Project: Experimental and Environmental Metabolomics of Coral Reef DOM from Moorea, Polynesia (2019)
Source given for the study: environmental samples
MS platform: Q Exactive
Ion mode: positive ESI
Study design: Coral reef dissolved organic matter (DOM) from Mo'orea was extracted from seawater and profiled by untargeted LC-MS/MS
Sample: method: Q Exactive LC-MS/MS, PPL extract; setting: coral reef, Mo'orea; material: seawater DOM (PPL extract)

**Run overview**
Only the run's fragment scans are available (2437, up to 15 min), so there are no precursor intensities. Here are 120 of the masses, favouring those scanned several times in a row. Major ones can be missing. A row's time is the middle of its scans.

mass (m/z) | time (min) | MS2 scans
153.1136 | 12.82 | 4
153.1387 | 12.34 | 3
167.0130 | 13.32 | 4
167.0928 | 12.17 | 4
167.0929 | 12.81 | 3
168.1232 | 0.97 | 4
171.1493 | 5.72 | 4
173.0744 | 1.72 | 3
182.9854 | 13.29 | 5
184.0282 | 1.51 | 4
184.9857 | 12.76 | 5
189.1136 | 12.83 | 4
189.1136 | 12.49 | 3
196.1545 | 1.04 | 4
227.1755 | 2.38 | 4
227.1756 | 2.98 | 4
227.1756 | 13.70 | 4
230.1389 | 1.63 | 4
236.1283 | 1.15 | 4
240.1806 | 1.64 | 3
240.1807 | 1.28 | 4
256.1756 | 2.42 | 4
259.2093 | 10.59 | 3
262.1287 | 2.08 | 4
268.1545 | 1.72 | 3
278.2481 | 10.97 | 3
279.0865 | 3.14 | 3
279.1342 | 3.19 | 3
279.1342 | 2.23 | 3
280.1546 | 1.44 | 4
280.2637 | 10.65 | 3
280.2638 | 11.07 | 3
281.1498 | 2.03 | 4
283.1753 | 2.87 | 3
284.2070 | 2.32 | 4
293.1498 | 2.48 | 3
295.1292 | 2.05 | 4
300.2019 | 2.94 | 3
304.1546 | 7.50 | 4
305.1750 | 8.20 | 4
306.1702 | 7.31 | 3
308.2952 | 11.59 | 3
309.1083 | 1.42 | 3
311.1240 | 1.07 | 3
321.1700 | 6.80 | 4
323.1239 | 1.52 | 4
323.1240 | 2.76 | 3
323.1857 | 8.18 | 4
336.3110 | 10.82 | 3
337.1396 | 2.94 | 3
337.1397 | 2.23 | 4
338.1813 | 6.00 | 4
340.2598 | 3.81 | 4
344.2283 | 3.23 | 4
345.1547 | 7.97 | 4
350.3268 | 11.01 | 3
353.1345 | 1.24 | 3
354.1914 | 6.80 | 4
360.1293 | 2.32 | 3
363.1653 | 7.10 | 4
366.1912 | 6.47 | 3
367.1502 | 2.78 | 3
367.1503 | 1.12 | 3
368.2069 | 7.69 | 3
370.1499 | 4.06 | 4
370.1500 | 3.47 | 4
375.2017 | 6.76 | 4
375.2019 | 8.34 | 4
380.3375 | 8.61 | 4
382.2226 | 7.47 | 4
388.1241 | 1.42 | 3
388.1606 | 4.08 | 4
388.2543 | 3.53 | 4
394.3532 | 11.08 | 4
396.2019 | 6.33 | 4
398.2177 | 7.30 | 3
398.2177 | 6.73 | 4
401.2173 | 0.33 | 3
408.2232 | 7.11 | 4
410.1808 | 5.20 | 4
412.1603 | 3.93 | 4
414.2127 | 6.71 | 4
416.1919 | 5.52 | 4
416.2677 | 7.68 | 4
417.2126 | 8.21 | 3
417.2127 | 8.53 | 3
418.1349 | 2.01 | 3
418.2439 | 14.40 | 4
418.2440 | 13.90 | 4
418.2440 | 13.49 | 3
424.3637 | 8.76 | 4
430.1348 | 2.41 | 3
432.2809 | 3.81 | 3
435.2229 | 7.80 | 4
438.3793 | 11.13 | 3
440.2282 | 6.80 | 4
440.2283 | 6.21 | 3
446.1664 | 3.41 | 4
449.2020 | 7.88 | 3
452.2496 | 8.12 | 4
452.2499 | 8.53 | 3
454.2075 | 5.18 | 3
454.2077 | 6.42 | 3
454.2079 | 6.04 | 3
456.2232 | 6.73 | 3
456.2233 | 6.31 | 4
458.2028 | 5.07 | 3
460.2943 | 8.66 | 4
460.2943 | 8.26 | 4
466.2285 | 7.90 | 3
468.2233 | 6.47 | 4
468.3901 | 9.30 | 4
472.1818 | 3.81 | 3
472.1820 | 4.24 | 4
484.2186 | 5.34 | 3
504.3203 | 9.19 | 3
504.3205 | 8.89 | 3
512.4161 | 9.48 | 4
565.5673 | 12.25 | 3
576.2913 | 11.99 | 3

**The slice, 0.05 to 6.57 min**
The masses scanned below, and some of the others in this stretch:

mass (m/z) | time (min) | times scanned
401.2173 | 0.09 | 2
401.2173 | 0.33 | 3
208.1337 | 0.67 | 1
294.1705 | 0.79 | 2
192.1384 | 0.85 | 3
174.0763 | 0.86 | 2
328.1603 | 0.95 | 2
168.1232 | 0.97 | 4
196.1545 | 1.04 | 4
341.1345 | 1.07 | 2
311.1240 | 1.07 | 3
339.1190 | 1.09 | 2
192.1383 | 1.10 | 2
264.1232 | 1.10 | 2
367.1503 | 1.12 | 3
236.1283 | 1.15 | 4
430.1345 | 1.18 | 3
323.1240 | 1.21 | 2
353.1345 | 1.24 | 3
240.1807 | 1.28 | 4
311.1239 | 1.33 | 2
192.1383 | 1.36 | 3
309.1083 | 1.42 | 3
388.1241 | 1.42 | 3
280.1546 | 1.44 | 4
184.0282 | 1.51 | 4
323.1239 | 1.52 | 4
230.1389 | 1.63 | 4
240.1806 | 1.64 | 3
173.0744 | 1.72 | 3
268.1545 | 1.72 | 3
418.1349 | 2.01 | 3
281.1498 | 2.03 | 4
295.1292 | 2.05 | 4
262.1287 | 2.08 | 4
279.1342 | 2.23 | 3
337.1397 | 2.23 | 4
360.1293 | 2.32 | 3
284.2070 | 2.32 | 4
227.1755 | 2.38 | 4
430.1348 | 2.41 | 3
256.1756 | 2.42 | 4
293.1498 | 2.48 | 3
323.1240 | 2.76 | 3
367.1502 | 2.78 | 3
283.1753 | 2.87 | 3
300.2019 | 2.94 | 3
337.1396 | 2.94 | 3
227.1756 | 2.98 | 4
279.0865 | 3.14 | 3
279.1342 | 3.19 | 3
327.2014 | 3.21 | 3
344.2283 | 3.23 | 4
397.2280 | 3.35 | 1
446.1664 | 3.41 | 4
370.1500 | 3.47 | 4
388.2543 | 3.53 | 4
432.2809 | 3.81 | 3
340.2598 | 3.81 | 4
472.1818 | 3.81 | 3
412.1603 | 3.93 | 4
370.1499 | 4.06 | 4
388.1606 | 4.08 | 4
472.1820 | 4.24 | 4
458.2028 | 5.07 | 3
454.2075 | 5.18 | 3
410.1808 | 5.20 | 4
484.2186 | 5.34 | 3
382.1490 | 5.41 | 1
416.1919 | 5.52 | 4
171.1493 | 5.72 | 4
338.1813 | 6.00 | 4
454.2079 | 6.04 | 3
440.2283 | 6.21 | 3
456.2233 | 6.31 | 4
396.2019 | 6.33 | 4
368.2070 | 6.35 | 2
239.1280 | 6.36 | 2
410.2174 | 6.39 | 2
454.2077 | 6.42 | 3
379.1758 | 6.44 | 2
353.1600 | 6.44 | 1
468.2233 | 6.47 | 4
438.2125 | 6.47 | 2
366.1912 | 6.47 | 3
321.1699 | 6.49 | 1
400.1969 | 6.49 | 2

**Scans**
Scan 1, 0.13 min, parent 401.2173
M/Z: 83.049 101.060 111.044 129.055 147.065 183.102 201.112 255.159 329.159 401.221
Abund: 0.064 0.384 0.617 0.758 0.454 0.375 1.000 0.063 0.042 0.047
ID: The ion is C20H33O8+. Class: Carboxylic acids and derivatives.
Peaks: 83.049 C5H7O+ | 101.060 C5H9O2+ | 111.044 C6H7O2+ | 129.055 C6H9O3+ | 147.065 C6H11O4+ | 183.102 C10H15O3+ | 201.112 C10H17O4+ | 255.159 C14H23O4+ | 329.159 C16H25O7+ (C4H8O lost) | 401.221 C20H33O8+ (precursor)

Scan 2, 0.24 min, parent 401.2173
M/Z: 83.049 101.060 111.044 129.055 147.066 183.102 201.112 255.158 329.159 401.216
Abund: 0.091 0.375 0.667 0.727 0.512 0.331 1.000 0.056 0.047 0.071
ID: The ion is C20H33O8+. Class: Carboxylic acids and derivatives.
Peaks: 83.049 C5H7O+ | 101.060 C5H9O2+ | 111.044 C6H7O2+ | 129.055 C6H9O3+ | 147.066 C6H11O4+ | 183.102 C10H15O3+ | 201.112 C10H17O4+ | 255.158 C14H23O4+ | 329.159 C16H25O7+ (C4H8O lost) | 401.216 C20H33O8+ (precursor)

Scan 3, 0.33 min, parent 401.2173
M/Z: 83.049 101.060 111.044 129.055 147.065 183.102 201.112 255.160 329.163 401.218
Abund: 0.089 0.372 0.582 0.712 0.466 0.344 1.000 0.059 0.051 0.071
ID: The ion is C20H33O8+. Class: Carboxylic acids and derivatives.
Peaks: 83.049 C5H7O+ | 101.060 C5H9O2+ | 111.044 C6H7O2+ | 129.055 C6H9O3+ | 147.065 C6H11O4+ | 183.102 C10H15O3+ | 201.112 C10H17O4+ | 255.160 C14H23O4+ | 401.218 C20H33O8+ (precursor)

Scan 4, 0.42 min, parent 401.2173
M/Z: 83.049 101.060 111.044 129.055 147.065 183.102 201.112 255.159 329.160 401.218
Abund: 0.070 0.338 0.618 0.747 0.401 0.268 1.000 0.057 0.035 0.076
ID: The ion is C20H33O8+. Class: Carboxylic acids and derivatives.
Peaks: 83.049 C5H7O+ | 101.060 C5H9O2+ | 111.044 C6H7O2+ | 129.055 C6H9O3+ | 147.065 C6H11O4+ | 183.102 C10H15O3+ | 201.112 C10H17O4+ | 255.159 C14H23O4+ | 401.218 C20H33O8+ (precursor)

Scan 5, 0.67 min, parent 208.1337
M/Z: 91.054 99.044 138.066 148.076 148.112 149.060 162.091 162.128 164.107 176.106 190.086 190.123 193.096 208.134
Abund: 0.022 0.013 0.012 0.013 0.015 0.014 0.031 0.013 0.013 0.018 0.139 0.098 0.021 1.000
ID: The ion is C12H18NO2+.
Peaks: 91.054 C7H7+ | 99.044 C5H7O2+ | 148.076 C9H10NO+ (C3H8O lost) | 148.112 C10H14N+ (C2H4O2 lost) | 149.060 C9H9O2+ (C3H9N lost) | 162.091 C10H12NO+ (C2H6O lost) | 162.128 C11H16N+ (CH2O2 lost) | 164.107 C10H14NO+ (C2H4O lost) | 176.106 C11H14NO+ (CH4O lost) | 190.123 C12H16NO+ (H2O lost) | 208.134 C12H18NO2+ (precursor)

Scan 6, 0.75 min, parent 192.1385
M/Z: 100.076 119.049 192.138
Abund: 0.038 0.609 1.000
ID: The ion is C12H18NO+. Class: Benzene and substituted derivatives.
Peaks: 100.076 C5H10NO+ (C7H8 lost) | 119.049 C8H7O+ (C4H11N lost) | 192.138 C12H18NO+ (precursor)

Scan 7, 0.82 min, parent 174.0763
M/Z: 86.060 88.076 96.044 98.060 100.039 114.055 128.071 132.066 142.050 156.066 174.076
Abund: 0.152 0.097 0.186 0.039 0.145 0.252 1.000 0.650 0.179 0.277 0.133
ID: Likely formula C7H11NO4 ([M+H]+, ion C7H12NO4+). Class: Carboxylic acids and derivatives.
Peaks: 86.060 C4H8NO+ (C3H4O3 lost) | 88.076 C4H10NO+ (C3H2O3 lost) | 96.044 C5H6NO+ (C2H6O3 lost) | 100.039 C4H6NO2+ (C3H6O2 lost) | 114.055 C5H8NO2+ (C2H4O2 lost) | 128.071 C6H10NO2+ (CH2O2 lost) | 132.066 C5H10NO3+ (C2H2O lost) | 142.050 C6H8NO3+ (CH4O lost) | 156.066 C7H10NO3+ (H2O lost) | 174.076 C7H12NO4+ (precursor)

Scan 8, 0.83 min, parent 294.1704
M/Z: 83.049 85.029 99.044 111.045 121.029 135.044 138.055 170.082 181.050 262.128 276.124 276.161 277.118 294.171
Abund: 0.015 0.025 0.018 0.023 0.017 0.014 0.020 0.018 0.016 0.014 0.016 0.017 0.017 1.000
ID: The ion is C16H24NO4+.
Peaks: 83.049 C5H7O+ | 85.029 C4H5O2+ | 99.044 C5H7O2+ | 111.045 C6H7O2+ | 121.029 C7H5O2+ | 135.044 C8H7O2+ | 138.055 C7H8NO2+ | 170.082 C8H12NO3+ | 181.050 C9H9O4+ | 294.171 C16H24NO4+ (precursor)

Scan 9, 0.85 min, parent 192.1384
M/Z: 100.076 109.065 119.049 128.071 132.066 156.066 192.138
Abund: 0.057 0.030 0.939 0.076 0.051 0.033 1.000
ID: The ion is C12H18NO+.
Peaks: 100.076 C5H10NO+ (C7H8 lost) | 119.049 C8H7O+ (C4H11N lost) | 192.138 C12H18NO+ (precursor)

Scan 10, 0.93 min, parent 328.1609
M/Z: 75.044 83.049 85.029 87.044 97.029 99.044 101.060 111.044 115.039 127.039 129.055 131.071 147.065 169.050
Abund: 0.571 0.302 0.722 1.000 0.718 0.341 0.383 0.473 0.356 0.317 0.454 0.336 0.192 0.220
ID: Likely formula C12H22O9 ([M+NH4]+, ion C12H26NO9+). Class: Organooxygen compounds.
Peaks: 75.044 C3H7O2+ | 83.049 C5H7O+ | 85.029 C4H5O2+ | 87.044 C4H7O2+ | 97.029 C5H5O2+ | 99.044 C5H7O2+ | 101.060 C5H9O2+ | 111.044 C6H7O2+ | 115.039 C5H7O3+ | 127.039 C6H7O3+ | 129.055 C6H9O3+ | 131.071 C6H11O3+ | 147.065 C6H11O4+ | 169.050 C8H9O4+

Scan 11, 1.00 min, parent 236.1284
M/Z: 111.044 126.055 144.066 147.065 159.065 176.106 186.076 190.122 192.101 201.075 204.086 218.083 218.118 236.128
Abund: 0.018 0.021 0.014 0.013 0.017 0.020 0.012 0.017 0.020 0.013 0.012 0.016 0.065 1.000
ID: The ion is C13H18NO3+.
Peaks: 111.044 C6H7O2+ | 126.055 C6H8NO2+ | 144.066 C6H10NO3+ (C7H8 lost) | 176.106 C11H14NO+ (C2H4O2 lost) | 190.122 C12H16NO+ (CH2O2 lost) | 192.101 C11H14NO2+ (C2H4O lost) | 218.118 C13H16NO2+ (H2O lost) | 236.128 C13H18NO3+ (precursor)

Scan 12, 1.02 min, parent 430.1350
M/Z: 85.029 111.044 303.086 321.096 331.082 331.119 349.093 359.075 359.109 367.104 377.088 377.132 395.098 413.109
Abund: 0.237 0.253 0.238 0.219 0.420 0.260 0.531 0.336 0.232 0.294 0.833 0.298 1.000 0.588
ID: The ion is C18H24NO11+.
Peaks: 85.029 C4H5O2+ | 111.044 C6H7O2+ | 303.086 C16H15O6+ | 331.082 C17H15O7+ | 377.088 C18H17O9+ (2 H2O + NH3 lost) | 377.132 C15H23NO10+• | 395.098 C18H19O10+ (H2O + NH3 lost) | 413.109 C18H21O11+ (NH3 lost)

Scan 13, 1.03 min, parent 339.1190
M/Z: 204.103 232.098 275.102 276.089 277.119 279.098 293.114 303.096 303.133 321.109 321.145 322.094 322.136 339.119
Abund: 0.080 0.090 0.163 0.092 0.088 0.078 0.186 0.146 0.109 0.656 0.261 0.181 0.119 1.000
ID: The ion is C15H19N2O7+.
Peaks: 204.103 C12H14NO2+ | 232.098 C13H14NO3+ | 275.102 C14H15N2O4+ (CH2O2 + H2O lost) | 277.119 C14H17N2O4+ (CH2O3 lost) | 279.098 C13H15N2O5+ (C2H4O2 lost) | 293.114 C14H17N2O5+ (CH2O2 lost) | 321.109 C15H17N2O6+ (H2O lost) | 339.119 C15H19N2O7+ (precursor)

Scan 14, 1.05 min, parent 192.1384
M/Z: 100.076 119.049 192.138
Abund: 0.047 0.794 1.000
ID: The ion is C12H18NO+.
Peaks: 100.076 C5H10NO+ (C7H8 lost) | 119.049 C8H7O+ (C4H11N lost) | 192.138 C12H18NO+ (precursor)

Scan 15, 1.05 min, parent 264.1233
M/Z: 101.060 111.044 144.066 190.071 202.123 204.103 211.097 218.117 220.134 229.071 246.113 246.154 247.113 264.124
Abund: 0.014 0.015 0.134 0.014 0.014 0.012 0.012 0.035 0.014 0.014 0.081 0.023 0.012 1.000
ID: The ion is C14H18NO4+.
Peaks: 101.060 C5H9O2+ | 111.044 C6H7O2+ | 144.066 C6H10NO3+ | 202.123 C13H16NO+ (CH2O3 lost) | 204.103 C12H14NO2+ (C2H4O2 lost) | 211.097 C11H15O4+ (C3H3N lost) | 218.117 C13H16NO2+ (CH2O2 lost) | 220.134 C13H18NO2+ (CO2 lost) | 246.113 C14H16NO3+ (H2O lost) | 264.124 C14H18NO4+ (precursor)

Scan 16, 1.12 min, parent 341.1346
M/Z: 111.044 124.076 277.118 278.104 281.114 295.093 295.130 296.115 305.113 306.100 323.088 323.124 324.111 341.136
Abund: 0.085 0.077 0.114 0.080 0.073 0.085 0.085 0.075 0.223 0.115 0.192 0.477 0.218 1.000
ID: The ion is C15H21N2O7+.
Peaks: 111.044 C6H7O2+ | 124.076 C7H10NO+ | 277.118 C14H17N2O4+ (CH2O2 + H2O lost) | 281.114 C13H17N2O5+ (C2H4O2 lost) | 295.093 C13H15N2O6+ (C2H6O lost) | 295.130 C14H19N2O5+ (CH2O2 lost) | 305.113 C15H17N2O5+ (2 H2O lost) | 323.124 C15H19N2O6+ (H2O lost) | 341.136 C15H21N2O7+ (precursor)

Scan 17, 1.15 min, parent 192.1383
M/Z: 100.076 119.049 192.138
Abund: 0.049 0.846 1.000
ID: The ion is C12H18NO+. Class: Benzene and substituted derivatives.
Peaks: 100.076 C5H10NO+ (C7H8 lost) | 119.049 C8H7O+ (C4H11N lost) | 192.138 C12H18NO+ (precursor)

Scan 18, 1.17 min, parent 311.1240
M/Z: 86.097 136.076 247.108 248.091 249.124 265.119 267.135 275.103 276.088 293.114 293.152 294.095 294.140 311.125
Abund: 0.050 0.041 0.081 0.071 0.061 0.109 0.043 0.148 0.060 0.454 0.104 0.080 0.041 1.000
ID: Likely formula C14H18N2O6 ([M+H]+, ion C14H19N2O6+).
Peaks: 86.097 C5H12N+ | 136.076 C8H10NO+ | 247.108 C13H15N2O3+ (CH2O2 + H2O lost) | 248.091 C13H14NO4+ (CH5NO2 lost) | 249.124 C13H17N2O3+ (CH2O3 lost) | 265.119 C13H17N2O4+ (CH2O2 lost) | 267.135 C13H19N2O4+ (CO2 lost) | 275.103 C14H15N2O4+ (2 H2O lost) | 276.088 C14H14NO5+ (H2O + NH3 lost) | 293.114 C14H17N2O5+ (H2O lost) | 311.125 C14H19N2O6+ (precursor)

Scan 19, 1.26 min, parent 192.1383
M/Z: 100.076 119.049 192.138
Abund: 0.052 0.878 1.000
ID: The ion is C12H18NO+.
Peaks: 100.076 C5H10NO+ (C7H8 lost) | 119.049 C8H7O+ (C4H11N lost) | 192.138 C12H18NO+ (precursor)

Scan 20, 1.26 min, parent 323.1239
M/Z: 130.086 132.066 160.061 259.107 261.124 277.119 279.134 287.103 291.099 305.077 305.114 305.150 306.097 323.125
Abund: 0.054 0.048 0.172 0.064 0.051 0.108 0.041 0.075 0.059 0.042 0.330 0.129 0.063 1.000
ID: The ion is C15H19N2O6+.
Peaks: 130.086 C6H12NO2+ | 132.066 C5H10NO3+ | 160.061 C6H10NO4+ | 261.124 C14H17N2O3+ (CH2O3 lost) | 277.119 C14H17N2O4+ (CH2O2 lost) | 279.134 C14H19N2O4+ (CO2 lost) | 287.103 C15H15N2O4+ (2 H2O lost) | 305.114 C15H17N2O5+ (H2O lost) | 306.097 C15H16NO6+ (NH3 lost) | 323.125 C15H19N2O6+ (precursor)

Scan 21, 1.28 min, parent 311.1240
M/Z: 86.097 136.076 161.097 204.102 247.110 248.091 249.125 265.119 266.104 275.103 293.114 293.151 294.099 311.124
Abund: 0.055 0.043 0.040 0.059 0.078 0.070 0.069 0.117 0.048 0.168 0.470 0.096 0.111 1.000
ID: Likely formula C14H18N2O6 ([M+H]+, ion C14H19N2O6+).
Peaks: 86.097 C5H12N+ | 136.076 C8H10NO+ | 161.097 C11H13O+ | 204.102 C12H14NO2+ | 249.125 C13H17N2O3+ (CH2O3 lost) | 265.119 C13H17N2O4+ (CH2O2 lost) | 266.104 C13H16NO5+ (CH3NO lost) | 275.103 C14H15N2O4+ (2 H2O lost) | 293.114 C14H17N2O5+ (H2O lost) | 311.124 C14H19N2O6+ (precursor)

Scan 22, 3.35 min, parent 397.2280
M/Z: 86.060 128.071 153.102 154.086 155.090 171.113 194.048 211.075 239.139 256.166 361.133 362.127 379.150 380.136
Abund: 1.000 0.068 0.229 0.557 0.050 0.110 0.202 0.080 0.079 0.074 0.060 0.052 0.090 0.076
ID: By mass alone: 171.113 C8H15N2O2+, 154.086 C8H12NO2+, 153.102 C8H13N2O+, 128.071 C6H10NO2+, 86.060 C4H8NO+. Formula: undetermined. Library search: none.

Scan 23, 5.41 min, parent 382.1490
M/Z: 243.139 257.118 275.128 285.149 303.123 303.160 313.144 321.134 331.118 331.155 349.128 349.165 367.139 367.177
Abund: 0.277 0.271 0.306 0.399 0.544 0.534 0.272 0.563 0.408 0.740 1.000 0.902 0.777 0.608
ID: Probably not a sample metabolite as such: calcium adduct ion, CaC13H27N4O5Na+.

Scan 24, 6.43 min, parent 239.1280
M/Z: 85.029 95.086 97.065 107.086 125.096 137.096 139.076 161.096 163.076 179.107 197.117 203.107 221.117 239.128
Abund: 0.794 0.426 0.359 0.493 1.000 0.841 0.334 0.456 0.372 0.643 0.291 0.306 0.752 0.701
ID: Likely formula C13H18O4 ([M+H]+, ion C13H19O4+).
Peaks: 85.029 C4H5O2+ | 95.086 C7H11+ | 97.065 C6H9O+ | 107.086 C8H11+ | 125.096 C8H13O+ | 137.096 C9H13O+ | 139.076 C8H11O2+ | 161.096 C11H13O+ (C2H6O3 lost) | 163.076 C10H11O2+ (C3H8O2 lost) | 179.107 C11H15O2+ (C2H4O2 lost) | 197.117 C11H17O3+ (C2H2O lost) | 203.107 C13H15O2+ (2 H2O lost) | 221.117 C13H17O3+ (H2O lost) | 239.128 C13H19O4+ (precursor)

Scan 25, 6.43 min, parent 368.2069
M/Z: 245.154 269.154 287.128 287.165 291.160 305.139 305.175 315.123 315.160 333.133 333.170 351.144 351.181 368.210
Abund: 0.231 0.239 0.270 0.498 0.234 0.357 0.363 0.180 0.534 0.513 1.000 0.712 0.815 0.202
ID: Likely formula C19H26O6 ([M+NH4]+, ion C19H30NO6+).
Peaks: 245.154 C16H21O2+ | 269.154 C18H21O2+ | 287.128 C17H19O4+ | 287.165 C18H23O3+ | 291.160 C17H23O4+ (C2H7NO2 lost) | 305.139 C17H21O5+ | 305.175 C18H25O4+ (CH5NO2 lost) | 315.160 C19H23O4+ (2 H2O + NH3 lost) | 333.170 C19H25O5+ (H2O + NH3 lost) | 351.181 C19H27O6+ (NH3 lost) | 368.210 C19H30NO6+ (precursor)

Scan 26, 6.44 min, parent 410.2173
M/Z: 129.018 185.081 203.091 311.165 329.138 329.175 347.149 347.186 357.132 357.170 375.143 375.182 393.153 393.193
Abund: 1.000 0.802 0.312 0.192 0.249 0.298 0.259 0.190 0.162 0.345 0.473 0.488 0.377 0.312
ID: Likely formula C21H28O7 ([M+NH4]+, ion C21H32NO7+).
Peaks: 129.018 C5H5O4+ | 185.081 C9H13O4+ | 203.091 C9H15O5+ | 311.165 C20H23O3+ | 329.138 C19H21O5+ | 329.175 C20H25O4+ | 347.149 C19H23O6+ | 347.186 C20H27O5+ (CH5NO2 lost) | 357.170 C21H25O5+ (2 H2O + NH3 lost) | 375.182 C21H27O6+ (H2O + NH3 lost)

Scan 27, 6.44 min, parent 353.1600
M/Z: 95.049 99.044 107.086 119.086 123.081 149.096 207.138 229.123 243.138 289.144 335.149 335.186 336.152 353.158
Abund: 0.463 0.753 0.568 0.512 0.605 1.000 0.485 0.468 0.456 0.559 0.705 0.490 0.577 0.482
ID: The ion is C18H25O7+.
Peaks: 95.049 C6H7O+ | 99.044 C5H7O2+ | 107.086 C8H11+ | 119.086 C9H11+ | 123.081 C8H11O+ | 149.096 C10H13O+ | 207.138 C13H19O2+ | 229.123 C15H17O2+ | 243.138 C16H19O2+ | 289.144 C17H21O4+ (CH2O2 + H2O lost) | 335.149 C18H23O6+ (H2O lost) | 353.158 C18H25O7+ (precursor)

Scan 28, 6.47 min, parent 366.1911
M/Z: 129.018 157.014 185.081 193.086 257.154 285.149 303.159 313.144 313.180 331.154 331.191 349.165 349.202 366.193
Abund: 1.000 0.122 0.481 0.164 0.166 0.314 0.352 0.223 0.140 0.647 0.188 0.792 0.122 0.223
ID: The ion is C19H28NO6+.
Peaks: 129.018 C5H5O4+ | 157.014 C6H5O5+ | 185.081 C9H13O4+ | 193.086 C11H13O3+ | 257.154 C17H21O2+ | 285.149 C18H21O3+ | 303.159 C18H23O4+ (CH5NO2 lost) | 313.144 C19H21O4+ (2 H2O + NH3 lost) | 331.154 C19H23O5+ (H2O + NH3 lost) | 349.165 C19H25O6+ (NH3 lost) | 366.193 C19H28NO6+ (precursor)

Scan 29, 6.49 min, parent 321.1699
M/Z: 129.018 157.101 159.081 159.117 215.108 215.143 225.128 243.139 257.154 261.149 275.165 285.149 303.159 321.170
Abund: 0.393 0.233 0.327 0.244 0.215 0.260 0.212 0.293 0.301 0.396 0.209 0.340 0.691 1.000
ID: The ion is C18H25O5+.
Peaks: 129.018 C5H5O4+ | 157.101 C12H13+ | 159.081 C11H11O+ | 159.117 C12H15+ | 215.108 C14H15O2+ | 215.143 C15H19O+ | 225.128 C16H17O+ | 243.139 C16H19O2+ (C2H6O3 lost) | 257.154 C17H21O2+ (CH2O2 + H2O lost) | 261.149 C16H21O3+ (C2H4O2 lost) | 275.165 C17H23O3+ (CH2O2 lost) | 285.149 C18H21O3+ (2 H2O lost) | 303.159 C18H23O4+ (H2O lost) | 321.170 C18H25O5+ (precursor)

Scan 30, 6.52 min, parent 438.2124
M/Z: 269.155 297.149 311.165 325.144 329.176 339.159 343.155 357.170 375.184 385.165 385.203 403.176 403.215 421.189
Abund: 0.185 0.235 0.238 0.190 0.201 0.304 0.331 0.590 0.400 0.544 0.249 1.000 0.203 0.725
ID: Likely formula C22H28O8 ([M+NH4]+, ion C22H32NO8+).
Peaks: 269.155 C18H21O2+ | 297.149 C19H21O3+ | 311.165 C20H23O3+ | 325.144 C20H21O4+ | 329.176 C20H25O4+ | 339.159 C21H23O4+ | 343.155 C20H23O5+ | 357.170 C21H25O5+ | 385.165 C22H25O6+ (2 H2O + NH3 lost) | 403.176 C22H27O7+ (H2O + NH3 lost)

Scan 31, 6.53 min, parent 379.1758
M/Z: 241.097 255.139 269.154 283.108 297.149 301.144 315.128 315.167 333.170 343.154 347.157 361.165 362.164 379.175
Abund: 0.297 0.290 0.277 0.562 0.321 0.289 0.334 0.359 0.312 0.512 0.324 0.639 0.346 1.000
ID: Likely formula C20H26O7 ([M+H]+, ion C20H27O7+).
Peaks: 255.139 C17H19O2+ | 269.154 C18H21O2+ | 297.149 C19H21O3+ | 301.144 C18H21O4+ (C2H6O3 lost) | 333.170 C19H25O5+ (CH2O2 lost) | 343.154 C20H23O5+ (2 H2O lost) | 361.165 C20H25O6+ (H2O lost) | 379.175 C20H27O7+ (precursor)

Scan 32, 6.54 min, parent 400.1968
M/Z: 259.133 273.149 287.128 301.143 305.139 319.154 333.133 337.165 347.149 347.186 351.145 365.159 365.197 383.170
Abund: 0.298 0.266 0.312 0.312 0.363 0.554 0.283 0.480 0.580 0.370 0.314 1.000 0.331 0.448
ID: The ion is C19H30NO8+.
Peaks: 259.133 C16H19O3+ | 273.149 C17H21O3+ | 287.128 C17H19O4+ | 301.143 C18H21O4+ | 305.139 C17H21O5+ | 319.154 C18H23O5+ | 333.133 C18H21O6+ | 337.165 C18H25O6+ (CH5NO2 lost) | 347.149 C19H23O6+ (2 H2O + NH3 lost) | 351.145 C18H23O7+ | 365.159 C19H25O7+ (H2O + NH3 lost) | 383.170 C19H27O8+ (NH3 lost)

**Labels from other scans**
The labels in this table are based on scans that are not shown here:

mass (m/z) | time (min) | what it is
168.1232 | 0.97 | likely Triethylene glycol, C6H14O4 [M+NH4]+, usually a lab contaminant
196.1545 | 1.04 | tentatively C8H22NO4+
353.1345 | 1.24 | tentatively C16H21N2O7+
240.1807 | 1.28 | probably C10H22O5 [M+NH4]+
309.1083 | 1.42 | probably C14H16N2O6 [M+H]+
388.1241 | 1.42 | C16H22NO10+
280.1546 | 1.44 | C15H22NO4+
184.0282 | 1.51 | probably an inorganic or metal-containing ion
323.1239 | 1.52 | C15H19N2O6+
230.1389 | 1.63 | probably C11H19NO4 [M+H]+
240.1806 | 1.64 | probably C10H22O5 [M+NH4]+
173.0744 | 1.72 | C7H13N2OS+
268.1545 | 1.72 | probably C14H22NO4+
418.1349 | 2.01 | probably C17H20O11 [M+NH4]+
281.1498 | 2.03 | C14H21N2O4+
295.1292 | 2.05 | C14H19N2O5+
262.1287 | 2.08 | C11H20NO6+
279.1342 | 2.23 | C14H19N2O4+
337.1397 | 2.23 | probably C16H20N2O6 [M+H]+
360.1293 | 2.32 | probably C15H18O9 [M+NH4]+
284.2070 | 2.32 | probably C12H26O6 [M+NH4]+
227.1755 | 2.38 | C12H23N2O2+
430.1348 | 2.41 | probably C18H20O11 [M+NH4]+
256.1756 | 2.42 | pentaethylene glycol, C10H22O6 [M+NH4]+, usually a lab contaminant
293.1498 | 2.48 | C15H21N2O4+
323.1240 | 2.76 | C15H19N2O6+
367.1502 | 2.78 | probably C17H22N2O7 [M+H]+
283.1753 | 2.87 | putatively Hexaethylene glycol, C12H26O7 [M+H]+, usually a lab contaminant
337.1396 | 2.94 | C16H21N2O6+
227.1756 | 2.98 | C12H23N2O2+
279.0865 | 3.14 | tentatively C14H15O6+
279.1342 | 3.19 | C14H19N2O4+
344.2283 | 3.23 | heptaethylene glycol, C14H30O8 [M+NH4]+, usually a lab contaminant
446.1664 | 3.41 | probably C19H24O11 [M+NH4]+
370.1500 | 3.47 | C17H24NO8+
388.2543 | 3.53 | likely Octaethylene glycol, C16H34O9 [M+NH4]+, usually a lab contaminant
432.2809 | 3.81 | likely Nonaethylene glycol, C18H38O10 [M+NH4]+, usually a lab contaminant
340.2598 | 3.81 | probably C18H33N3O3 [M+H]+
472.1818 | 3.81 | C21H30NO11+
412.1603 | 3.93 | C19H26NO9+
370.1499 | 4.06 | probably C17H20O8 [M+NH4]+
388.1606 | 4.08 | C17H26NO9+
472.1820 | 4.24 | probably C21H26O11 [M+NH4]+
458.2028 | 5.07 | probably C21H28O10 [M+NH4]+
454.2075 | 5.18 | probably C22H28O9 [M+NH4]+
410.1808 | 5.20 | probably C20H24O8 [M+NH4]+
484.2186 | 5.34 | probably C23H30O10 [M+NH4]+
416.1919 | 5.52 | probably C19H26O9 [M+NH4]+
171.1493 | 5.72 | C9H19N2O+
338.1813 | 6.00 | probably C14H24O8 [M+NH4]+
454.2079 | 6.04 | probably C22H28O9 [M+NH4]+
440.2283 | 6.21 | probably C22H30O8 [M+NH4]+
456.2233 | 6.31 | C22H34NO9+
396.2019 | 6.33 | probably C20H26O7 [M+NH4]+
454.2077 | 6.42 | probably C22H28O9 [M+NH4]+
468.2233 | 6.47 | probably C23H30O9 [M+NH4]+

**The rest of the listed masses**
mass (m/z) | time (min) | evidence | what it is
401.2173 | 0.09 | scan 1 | C20H33O8+
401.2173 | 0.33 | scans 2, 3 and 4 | C20H33O8+
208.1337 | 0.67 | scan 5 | C12H18NO2+
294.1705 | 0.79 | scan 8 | C16H24NO4+
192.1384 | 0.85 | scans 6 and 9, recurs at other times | C12H18NO+ (perhaps background, or a peak's tail)
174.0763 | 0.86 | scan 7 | probably C7H11NO4 [M+H]+
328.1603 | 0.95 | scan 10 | probably C12H22O9 [M+NH4]+
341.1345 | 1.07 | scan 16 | C15H21N2O7+
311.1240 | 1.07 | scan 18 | probably C14H18N2O6 [M+H]+
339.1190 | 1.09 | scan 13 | C15H19N2O7+
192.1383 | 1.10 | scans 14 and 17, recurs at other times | C12H18NO+ (perhaps background, or a peak's tail)
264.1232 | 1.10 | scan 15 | C14H18NO4+
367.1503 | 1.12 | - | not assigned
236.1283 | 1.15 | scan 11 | C13H18NO3+
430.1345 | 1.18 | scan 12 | C18H24NO11+
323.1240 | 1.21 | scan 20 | C15H19N2O6+
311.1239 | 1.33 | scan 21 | probably C14H18N2O6 [M+H]+
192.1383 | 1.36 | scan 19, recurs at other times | C12H18NO+ (perhaps background, or a peak's tail)
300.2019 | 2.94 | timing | probably [M+NH4]+ of the molecule that gives 283.1753 (putatively Hexaethylene glycol), usually a lab contaminant
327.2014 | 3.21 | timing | probably [M+H]+ of the molecule that gives 344.2283 (heptaethylene glycol), usually a lab contaminant
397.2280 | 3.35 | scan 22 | not assigned
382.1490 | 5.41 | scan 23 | probably a calcium adduct ion
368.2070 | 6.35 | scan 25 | probably C19H26O6 [M+NH4]+
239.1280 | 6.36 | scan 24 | probably C13H18O4 [M+H]+
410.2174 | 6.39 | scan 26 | probably C21H28O7 [M+NH4]+
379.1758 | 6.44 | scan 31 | probably C20H26O7 [M+H]+
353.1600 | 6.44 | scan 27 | C18H25O7+
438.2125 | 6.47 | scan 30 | probably C22H28O8 [M+NH4]+
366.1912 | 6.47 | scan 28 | C19H28NO6+
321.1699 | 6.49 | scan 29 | C18H25O5+
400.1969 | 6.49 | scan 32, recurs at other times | C19H30NO8+ (perhaps background, or a peak's tail)

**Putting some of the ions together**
- At 2.87 min, 2 masses probably come from one molecule, putatively Hexaethylene glycol (C12H26O7), usually a lab contaminant: 283.1753 [M+H]+ and 300.2019 [M+NH4]+.
- At 3.23 min, 2 masses probably come from one molecule, heptaethylene glycol (C14H30O8), usually a lab contaminant: 344.2283 [M+NH4]+ and 327.2014 [M+H]+.